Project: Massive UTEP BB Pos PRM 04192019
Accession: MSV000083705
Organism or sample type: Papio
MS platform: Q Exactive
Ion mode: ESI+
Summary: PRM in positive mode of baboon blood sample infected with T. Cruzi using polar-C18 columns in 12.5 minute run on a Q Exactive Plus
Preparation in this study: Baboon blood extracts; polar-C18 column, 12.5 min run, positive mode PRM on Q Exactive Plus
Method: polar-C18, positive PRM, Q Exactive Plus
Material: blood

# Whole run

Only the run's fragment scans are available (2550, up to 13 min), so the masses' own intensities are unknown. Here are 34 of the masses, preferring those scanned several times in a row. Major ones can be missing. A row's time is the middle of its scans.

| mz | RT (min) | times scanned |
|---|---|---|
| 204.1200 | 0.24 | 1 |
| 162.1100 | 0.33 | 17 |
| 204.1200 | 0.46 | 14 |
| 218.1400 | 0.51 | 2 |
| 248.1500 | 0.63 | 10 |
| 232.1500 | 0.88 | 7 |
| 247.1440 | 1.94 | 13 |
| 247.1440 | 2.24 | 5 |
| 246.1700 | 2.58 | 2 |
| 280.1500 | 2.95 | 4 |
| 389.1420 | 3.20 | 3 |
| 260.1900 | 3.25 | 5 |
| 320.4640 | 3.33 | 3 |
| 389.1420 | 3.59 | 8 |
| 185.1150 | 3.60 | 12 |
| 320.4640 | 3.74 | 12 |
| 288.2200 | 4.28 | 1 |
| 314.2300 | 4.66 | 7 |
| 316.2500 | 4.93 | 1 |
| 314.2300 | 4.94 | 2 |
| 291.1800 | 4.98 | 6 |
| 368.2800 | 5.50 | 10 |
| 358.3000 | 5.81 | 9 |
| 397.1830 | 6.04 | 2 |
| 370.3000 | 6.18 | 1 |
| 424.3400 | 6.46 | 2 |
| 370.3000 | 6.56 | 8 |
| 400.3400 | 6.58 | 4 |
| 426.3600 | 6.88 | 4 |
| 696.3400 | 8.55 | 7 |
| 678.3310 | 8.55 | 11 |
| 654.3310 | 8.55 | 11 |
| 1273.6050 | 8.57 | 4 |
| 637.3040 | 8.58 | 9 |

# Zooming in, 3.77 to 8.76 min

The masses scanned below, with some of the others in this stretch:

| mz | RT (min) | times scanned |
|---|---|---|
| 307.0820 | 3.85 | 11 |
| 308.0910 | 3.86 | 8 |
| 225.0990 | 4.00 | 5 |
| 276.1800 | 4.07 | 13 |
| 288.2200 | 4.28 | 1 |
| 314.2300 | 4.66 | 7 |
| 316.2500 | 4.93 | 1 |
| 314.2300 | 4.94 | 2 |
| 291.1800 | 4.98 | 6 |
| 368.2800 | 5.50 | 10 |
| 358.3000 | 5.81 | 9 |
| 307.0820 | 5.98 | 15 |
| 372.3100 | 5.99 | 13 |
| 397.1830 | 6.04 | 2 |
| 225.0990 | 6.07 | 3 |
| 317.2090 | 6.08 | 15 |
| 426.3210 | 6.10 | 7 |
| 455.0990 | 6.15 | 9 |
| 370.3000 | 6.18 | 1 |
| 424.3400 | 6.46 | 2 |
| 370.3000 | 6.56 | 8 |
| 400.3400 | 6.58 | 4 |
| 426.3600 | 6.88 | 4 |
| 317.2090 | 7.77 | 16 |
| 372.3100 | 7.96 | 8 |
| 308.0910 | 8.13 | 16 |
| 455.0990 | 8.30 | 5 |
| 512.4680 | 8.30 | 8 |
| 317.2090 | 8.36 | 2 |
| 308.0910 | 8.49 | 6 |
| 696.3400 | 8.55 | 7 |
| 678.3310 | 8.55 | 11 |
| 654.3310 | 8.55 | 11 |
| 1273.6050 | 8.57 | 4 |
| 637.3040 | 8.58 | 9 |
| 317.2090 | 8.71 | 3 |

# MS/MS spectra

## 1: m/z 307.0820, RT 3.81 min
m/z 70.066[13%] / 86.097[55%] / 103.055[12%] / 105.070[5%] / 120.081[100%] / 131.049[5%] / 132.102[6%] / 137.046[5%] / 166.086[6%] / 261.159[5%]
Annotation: Fragments with one fitting formula: 120.081 C8H10N+, 105.070 C8H9+, 103.055 C8H7+, 86.097 C5H12N+, 70.066 C4H8N+. Often a marker: 120.081 (phenylalanine immonium), 86.097 (leucine or isoleucine immonium); isomers are possible. No confident formula. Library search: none.

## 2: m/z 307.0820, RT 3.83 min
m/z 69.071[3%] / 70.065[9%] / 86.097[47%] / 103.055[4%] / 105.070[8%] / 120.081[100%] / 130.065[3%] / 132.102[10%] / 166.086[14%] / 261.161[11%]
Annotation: Tentative composition C16H11N4O3+. The call may need more than this one scan.

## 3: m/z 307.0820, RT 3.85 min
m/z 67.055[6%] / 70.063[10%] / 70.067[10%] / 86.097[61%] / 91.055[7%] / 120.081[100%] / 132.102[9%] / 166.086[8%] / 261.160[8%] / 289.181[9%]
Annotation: Tentative composition C16H11N4O3+. The call may need more than this one scan.

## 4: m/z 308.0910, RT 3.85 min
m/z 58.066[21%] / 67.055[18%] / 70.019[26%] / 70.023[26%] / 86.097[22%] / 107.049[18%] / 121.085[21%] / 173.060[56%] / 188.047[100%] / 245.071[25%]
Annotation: Fragments with one fitting formula: 86.097 C5H12N+, 67.055 C5H7+, 58.066 C3H8N+. Often a marker: 86.097 (leucine or isoleucine immonium); isomers are possible. No confident formula. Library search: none.

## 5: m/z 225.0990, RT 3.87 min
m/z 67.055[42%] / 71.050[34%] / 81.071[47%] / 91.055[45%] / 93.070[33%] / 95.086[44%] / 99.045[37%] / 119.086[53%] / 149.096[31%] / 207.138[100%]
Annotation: Fragments with one fitting formula: 119.086 C9H11+, 95.086 C7H11+, 93.070 C7H9+, 91.055 C7H7+, 81.071 C6H9+, 67.055 C5H7+. Often a marker: 91.055 (benzyl or tropylium); isomers are possible. No confident formula. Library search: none.

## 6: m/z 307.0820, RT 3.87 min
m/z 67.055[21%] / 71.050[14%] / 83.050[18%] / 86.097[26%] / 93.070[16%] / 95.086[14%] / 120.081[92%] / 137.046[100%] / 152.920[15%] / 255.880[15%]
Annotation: Fragments with one fitting formula: 120.081 C8H10N+, 95.086 C7H11+, 93.070 C7H9+, 86.097 C5H12N+, 67.055 C5H7+. Often a marker: 120.081 (phenylalanine immonium), 86.097 (leucine or isoleucine immonium); isomers are possible. No confident formula. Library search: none.

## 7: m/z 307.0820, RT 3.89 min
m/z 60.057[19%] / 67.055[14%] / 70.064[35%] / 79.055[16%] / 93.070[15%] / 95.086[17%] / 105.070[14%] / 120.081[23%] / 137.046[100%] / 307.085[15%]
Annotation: Fragments with one fitting formula: 120.081 C8H10N+, 105.070 C8H9+, 95.086 C7H11+, 93.070 C7H9+, 79.055 C6H7+, 70.064 C4H8N+, 67.055 C5H7+. Often a marker: 120.081 (phenylalanine immonium), 70.064 (proline immonium); isomers are possible. Ranked ion formulas (unconfirmed): C16H11N4O3+ 0.33. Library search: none.

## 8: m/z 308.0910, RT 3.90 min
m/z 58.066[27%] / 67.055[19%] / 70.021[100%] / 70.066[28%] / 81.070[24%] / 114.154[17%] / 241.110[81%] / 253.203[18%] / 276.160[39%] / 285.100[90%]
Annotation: Fragments with one fitting formula: 81.070 C6H9+, 70.066 C4H8N+, 67.055 C5H7+, 58.066 C3H8N+. Often a marker: 70.066 (proline immonium); isomers are possible. No confident formula. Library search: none.

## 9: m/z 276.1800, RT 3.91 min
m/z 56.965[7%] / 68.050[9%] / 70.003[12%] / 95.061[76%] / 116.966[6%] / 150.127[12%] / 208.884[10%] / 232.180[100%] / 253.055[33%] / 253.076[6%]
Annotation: Fragments with one fitting formula: 95.061 C5H7N2+, 68.050 C4H6N+. No confident formula. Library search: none.

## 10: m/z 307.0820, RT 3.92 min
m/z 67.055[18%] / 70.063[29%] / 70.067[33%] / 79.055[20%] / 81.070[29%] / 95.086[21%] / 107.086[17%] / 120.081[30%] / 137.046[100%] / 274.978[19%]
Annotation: Fragments with one fitting formula: 107.086 C8H11+, 95.086 C7H11+, 81.070 C6H9+, 79.055 C6H7+, 70.067 C4H8N+, 67.055 C5H7+. Often a marker: 70.067 (proline immonium); isomers are possible. Ranked ion formulas (unconfirmed): C16H11N4O3+ 0.09. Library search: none.

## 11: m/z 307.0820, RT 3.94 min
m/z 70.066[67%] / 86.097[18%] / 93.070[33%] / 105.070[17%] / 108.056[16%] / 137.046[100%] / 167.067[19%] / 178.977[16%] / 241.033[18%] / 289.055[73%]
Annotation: Fragments with one fitting formula: 105.070 C8H9+, 93.070 C7H9+, 86.097 C5H12N+, 70.066 C4H8N+. Often a marker: 86.097 (leucine or isoleucine immonium), 70.066 (proline immonium); isomers are possible. No confident formula. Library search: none.

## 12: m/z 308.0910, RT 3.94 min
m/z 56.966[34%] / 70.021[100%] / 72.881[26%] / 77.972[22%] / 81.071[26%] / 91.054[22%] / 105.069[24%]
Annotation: Fragments with one fitting formula: 91.054 C7H7+, 81.071 C6H9+. Often a marker: 91.054 (benzyl or tropylium); isomers are possible. No confident formula. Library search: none.

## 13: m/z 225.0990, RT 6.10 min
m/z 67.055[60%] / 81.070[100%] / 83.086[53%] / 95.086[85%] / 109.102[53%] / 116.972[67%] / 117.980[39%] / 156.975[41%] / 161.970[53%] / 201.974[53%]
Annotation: Likely inorganic or metal-containing ion. A better scan would help confirm this. Confidence 0.78.

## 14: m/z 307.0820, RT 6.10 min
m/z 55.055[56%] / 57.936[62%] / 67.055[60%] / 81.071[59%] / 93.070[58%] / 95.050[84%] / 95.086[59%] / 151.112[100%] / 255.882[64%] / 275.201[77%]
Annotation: Fragments with one fitting formula: 95.086 C7H11+, 93.070 C7H9+, 81.071 C6H9+, 67.055 C5H7+, 55.055 C4H7+. No confident formula. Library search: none.

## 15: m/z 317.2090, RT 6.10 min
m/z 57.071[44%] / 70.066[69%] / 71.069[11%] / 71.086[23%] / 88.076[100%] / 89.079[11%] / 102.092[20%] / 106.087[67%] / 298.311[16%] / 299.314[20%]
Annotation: Fragments with one fitting formula: 106.087 C4H12NO2+, 88.076 C4H10NO+, 71.086 C5H11+, 70.066 C4H8N+, 57.071 C4H9+. Often a marker: 70.066 (proline immonium); isomers are possible. Ranked ion formulas (unconfirmed): C15H29N2O5+ 0.47. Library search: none.

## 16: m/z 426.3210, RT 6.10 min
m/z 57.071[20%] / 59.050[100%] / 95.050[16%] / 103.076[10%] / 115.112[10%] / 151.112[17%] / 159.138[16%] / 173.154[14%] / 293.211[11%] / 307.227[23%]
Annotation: C24H44NO5+; most likely C24H40O5 as [M+NH4]+. No structure assigned. A better scan would help confirm this. Confidence 0.87.
Peaks: m/z 57.071 C4H9+; m/z 59.050 C3H7O+; m/z 95.050 C6H7O+; m/z 103.076 C5H11O2+; m/z 115.112 C7H15O+; m/z 151.112 C10H15O+; m/z 159.138 C9H19O2+; m/z 173.154 C10H21O2+; m/z 293.211 C18H29O3+; m/z 307.227 C19H31O3+

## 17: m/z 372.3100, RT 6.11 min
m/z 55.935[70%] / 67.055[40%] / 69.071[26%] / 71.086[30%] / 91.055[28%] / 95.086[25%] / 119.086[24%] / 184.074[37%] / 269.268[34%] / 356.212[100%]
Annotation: Fragments with one fitting formula: 95.086 C7H11+, 91.055 C7H7+, 71.086 C5H11+, 69.071 C5H9+, 67.055 C5H7+. Often a marker: 91.055 (benzyl or tropylium); isomers are possible. No confident formula. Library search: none.

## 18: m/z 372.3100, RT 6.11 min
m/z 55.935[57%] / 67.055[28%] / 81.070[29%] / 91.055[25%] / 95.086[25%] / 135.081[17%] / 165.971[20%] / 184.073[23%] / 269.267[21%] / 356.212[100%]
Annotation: The ion is C21H42NO4+. A better scan would help confirm this.

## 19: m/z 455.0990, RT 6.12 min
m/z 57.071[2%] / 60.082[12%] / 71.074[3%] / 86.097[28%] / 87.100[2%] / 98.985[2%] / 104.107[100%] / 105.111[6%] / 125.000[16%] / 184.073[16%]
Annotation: Fragments with one fitting formula: 104.107 C5H14NO+, 86.097 C5H12N+, 60.082 C3H10N+. Often a marker: 104.107 (choline); isomers are possible. No confident formula. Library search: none.

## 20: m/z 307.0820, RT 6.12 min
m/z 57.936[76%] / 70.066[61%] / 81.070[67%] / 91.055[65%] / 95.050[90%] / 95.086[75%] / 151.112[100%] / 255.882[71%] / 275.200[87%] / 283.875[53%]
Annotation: Fragments with one fitting formula: 95.086 C7H11+, 91.055 C7H7+, 81.070 C6H9+, 70.066 C4H8N+. Often a marker: 91.055 (benzyl or tropylium), 70.066 (proline immonium); isomers are possible. No confident formula. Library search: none.

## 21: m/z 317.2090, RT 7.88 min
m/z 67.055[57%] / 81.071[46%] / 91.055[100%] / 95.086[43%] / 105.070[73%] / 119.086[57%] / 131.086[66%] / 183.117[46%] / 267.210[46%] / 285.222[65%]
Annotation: Tentative composition C20H29O3+. Confidence 0.81.
Peaks: m/z 67.055 C5H7+; m/z 81.071 C6H9+; m/z 91.055 C7H7+; m/z 95.086 C7H11+; m/z 105.070 C8H9+; m/z 119.086 C9H11+; m/z 131.086 C10H11+; m/z 183.117 C14H15+

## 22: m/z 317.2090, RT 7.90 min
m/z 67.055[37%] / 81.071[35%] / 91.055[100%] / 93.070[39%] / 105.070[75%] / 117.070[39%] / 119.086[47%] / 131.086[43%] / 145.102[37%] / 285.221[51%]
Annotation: Tentative composition C20H29O3+. Confidence 0.81.
Peaks: m/z 67.055 C5H7+; m/z 81.071 C6H9+; m/z 91.055 C7H7+; m/z 93.070 C7H9+; m/z 105.070 C8H9+; m/z 117.070 C9H9+; m/z 119.086 C9H11+; m/z 131.086 C10H11+; m/z 145.102 C11H13+

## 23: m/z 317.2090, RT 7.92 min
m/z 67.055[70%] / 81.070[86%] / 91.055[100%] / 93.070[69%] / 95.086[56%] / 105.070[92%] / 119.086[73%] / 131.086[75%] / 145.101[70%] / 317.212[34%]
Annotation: Tentative composition C20H29O3+. Confidence 0.81.
Peaks: m/z 67.055 C5H7+; m/z 81.070 C6H9+; m/z 91.055 C7H7+; m/z 93.070 C7H9+; m/z 95.086 C7H11+; m/z 105.070 C8H9+; m/z 119.086 C9H11+; m/z 131.086 C10H11+; m/z 145.101 C11H13+; m/z 317.212 C20H29O3+ (precursor)

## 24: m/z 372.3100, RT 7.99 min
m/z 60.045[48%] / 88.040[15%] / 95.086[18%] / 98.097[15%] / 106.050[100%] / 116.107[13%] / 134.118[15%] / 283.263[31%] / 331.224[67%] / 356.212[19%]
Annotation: The ion is C21H42NO4+. Confidence 1.00. Class: Carboxylic acids and derivatives.
Peaks: m/z 60.045 C2H6NO+; m/z 88.040 C3H6NO2+; m/z 95.086 C7H11+; m/z 98.097 C6H12N+; m/z 106.050 C3H8NO3+; m/z 116.107 C6H14NO+; m/z 134.118 C6H16NO2+; m/z 283.263 C18H35O2+ loss of C3H7NO2

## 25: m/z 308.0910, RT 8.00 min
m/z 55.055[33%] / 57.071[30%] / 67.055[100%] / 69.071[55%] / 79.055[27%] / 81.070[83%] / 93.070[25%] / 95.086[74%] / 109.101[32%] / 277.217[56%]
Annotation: The ion is best explained as C18H14NO4+.
Peaks: m/z 55.055 C4H7+; m/z 67.055 C5H7+; m/z 79.055 C6H7+

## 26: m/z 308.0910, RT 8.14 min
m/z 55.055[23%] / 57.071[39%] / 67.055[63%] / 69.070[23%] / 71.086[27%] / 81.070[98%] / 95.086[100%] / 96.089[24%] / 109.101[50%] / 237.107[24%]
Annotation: Level 4: C18H14NO4+.
Peaks: m/z 55.055 C4H7+; m/z 67.055 C5H7+

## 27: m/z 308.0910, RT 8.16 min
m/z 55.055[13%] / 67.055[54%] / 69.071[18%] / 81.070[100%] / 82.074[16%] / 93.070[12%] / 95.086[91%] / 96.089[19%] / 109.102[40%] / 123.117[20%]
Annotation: Formula only (level 4): ion C18H14NO4+; adduct uncertain.
Peaks: m/z 55.055 C4H7+; m/z 67.055 C5H7+

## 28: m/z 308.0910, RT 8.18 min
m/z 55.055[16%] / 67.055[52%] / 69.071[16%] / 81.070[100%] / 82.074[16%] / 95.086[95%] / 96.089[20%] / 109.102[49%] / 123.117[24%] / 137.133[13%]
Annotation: Formula only (level 4): ion C18H14NO4+; adduct uncertain.
Peaks: m/z 55.055 C4H7+; m/z 67.055 C5H7+

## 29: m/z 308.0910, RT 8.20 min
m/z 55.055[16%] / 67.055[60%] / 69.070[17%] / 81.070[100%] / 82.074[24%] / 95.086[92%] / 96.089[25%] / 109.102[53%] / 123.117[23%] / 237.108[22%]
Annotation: Formula only (level 4): ion C18H14NO4+; adduct uncertain.
Peaks: m/z 55.055 C4H7+; m/z 67.055 C5H7+

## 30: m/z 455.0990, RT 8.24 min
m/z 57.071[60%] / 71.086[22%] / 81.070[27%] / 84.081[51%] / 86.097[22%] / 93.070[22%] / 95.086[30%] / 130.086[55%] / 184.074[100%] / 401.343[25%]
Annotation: Fragments with one fitting formula: 95.086 C7H11+, 93.070 C7H9+, 86.097 C5H12N+, 84.081 C5H10N+, 81.070 C6H9+, 71.086 C5H11+, 57.071 C4H9+. Often a marker: 84.081 (lysine or pipecolate immonium); isomers are possible. No confident formula. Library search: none.

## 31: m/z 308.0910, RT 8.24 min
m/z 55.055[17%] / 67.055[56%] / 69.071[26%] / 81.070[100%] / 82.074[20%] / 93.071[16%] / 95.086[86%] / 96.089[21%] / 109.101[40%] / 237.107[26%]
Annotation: Precursor ion composition C18H14NO4+; no structure assigned.
Peaks: m/z 55.055 C4H7+; m/z 67.055 C5H7+

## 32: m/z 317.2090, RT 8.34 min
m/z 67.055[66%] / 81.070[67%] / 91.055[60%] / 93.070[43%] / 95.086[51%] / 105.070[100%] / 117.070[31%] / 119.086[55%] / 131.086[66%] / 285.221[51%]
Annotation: Tentative composition C20H29O3+. Confidence 0.81.
Peaks: m/z 67.055 C5H7+; m/z 81.070 C6H9+; m/z 91.055 C7H7+; m/z 93.070 C7H9+; m/z 95.086 C7H11+; m/z 105.070 C8H9+; m/z 117.070 C9H9+; m/z 119.086 C9H11+; m/z 131.086 C10H11+

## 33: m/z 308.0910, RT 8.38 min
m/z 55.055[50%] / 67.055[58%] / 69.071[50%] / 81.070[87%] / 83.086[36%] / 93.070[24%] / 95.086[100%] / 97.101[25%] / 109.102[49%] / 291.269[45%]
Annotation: Level 4: C18H14NO4+.
Peaks: m/z 55.055 C4H7+; m/z 67.055 C5H7+

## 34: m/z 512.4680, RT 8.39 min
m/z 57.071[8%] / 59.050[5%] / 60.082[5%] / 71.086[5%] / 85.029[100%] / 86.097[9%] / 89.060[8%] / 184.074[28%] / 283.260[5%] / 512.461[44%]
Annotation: The ion is C31H62NO4+. Confidence 0.99. Class: Fatty Acyls.
Peaks: m/z 57.071 C4H9+; m/z 59.050 C3H7O+; m/z 60.082 C3H10N+; m/z 71.086 C5H11+; m/z 85.029 C4H5O2+; m/z 86.097 C5H12N+

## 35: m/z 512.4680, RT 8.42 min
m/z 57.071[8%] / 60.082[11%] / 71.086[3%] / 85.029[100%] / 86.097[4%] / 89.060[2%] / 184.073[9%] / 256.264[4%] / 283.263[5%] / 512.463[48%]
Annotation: [M+H]+ of CAR 24:0, C31H61NO4 (rule-based lipid annotation).
Peaks: m/z 57.071 C4H9+; m/z 60.082 C3H10N+; m/z 85.029 C4H5O2+; m/z 86.097 C5H12N+; m/z 256.264 C16H34NO+; m/z 283.263 C18H35O2+; m/z 512.463 C31H62NO4+ (precursor)

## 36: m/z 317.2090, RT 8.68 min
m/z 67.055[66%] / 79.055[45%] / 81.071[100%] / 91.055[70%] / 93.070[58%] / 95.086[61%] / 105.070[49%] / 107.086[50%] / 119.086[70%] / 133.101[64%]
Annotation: Tentative composition C20H29O3+. Confidence 0.77.
Peaks: m/z 67.055 C5H7+; m/z 79.055 C6H7+; m/z 81.071 C6H9+; m/z 91.055 C7H7+; m/z 93.070 C7H9+; m/z 95.086 C7H11+; m/z 105.070 C8H9+; m/z 107.086 C8H11+; m/z 119.086 C9H11+; m/z 133.101 C10H13+

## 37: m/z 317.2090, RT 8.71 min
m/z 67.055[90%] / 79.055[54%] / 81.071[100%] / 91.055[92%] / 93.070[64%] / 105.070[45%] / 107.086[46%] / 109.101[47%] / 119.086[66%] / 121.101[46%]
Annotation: C20H29O3+; most likely C20H28O3 as [M+H]+. No structure assigned. Confidence 0.89.
Peaks: m/z 67.055 C5H7+; m/z 79.055 C6H7+; m/z 81.071 C6H9+; m/z 91.055 C7H7+; m/z 93.070 C7H9+; m/z 105.070 C8H9+; m/z 107.086 C8H11+; m/z 109.101 C8H13+; m/z 119.086 C9H11+; m/z 121.101 C9H13+

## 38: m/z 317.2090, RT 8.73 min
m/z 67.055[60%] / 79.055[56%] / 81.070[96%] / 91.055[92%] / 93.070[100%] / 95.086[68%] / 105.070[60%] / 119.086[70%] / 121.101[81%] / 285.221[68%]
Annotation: Tentative composition C20H29O3+. Confidence 0.54.
Peaks: m/z 67.055 C5H7+; m/z 79.055 C6H7+; m/z 81.070 C6H9+; m/z 91.055 C7H7+; m/z 93.070 C7H9+; m/z 95.086 C7H11+; m/z 105.070 C8H9+; m/z 119.086 C9H11+; m/z 121.101 C9H13+

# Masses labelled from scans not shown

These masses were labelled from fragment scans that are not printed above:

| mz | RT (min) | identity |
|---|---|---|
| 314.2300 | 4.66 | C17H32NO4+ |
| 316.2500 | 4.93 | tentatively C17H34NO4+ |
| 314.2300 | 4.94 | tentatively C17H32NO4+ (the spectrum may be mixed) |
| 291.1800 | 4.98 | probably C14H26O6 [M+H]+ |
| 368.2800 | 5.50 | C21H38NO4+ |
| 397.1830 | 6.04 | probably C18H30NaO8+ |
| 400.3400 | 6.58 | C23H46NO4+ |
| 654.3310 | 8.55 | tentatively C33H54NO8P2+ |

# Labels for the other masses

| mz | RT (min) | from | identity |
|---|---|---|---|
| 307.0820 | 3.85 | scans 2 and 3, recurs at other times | tentatively C16H11N4O3+ (perhaps background, or a peak's tail) |
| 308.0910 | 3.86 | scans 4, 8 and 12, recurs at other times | unassigned (perhaps background, or a peak's tail) |
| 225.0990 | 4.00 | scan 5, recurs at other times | unassigned (perhaps background, or a peak's tail) |
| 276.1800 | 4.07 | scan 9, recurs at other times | unassigned (perhaps background, or a peak's tail) |
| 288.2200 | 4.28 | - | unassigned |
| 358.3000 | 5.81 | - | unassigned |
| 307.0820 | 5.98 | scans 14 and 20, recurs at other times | unassigned (perhaps background, or a peak's tail) |
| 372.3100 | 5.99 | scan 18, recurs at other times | probably C21H42NO4+ (perhaps background, or a peak's tail) |
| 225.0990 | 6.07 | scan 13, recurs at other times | probably an inorganic or metal-containing ion (perhaps background, or a peak's tail) |
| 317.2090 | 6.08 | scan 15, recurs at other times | unassigned (perhaps background, or a peak's tail) |
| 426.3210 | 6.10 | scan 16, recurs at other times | probably C24H40O5 [M+NH4]+ (perhaps background, or a peak's tail) |
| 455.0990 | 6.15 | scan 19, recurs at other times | unassigned (perhaps background, or a peak's tail) |
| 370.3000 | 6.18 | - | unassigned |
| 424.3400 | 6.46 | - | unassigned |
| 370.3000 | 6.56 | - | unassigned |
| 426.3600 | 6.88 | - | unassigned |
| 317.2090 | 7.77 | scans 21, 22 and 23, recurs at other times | tentatively C20H29O3+ (perhaps background, or a peak's tail) |
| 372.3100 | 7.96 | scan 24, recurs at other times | C21H42NO4+ (perhaps background, or a peak's tail) |
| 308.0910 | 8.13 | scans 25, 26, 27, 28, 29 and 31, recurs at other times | C18H14NO4+ (perhaps background, or a peak's tail) |
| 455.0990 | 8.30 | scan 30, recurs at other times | unassigned (perhaps background, or a peak's tail) |
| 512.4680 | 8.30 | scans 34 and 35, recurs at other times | CAR 24:0, C31H61NO4 [M+H]+ (perhaps background, or a peak's tail) |
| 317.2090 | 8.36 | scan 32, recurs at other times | tentatively C20H29O3+ (perhaps background, or a peak's tail) |
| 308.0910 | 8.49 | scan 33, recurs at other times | C18H14NO4+ (perhaps background, or a peak's tail) |
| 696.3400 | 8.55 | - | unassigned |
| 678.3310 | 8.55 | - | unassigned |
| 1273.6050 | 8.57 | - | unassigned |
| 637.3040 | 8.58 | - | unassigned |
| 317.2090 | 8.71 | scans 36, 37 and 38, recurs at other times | probably C20H28O3 [M+H]+ (perhaps background, or a peak's tail) |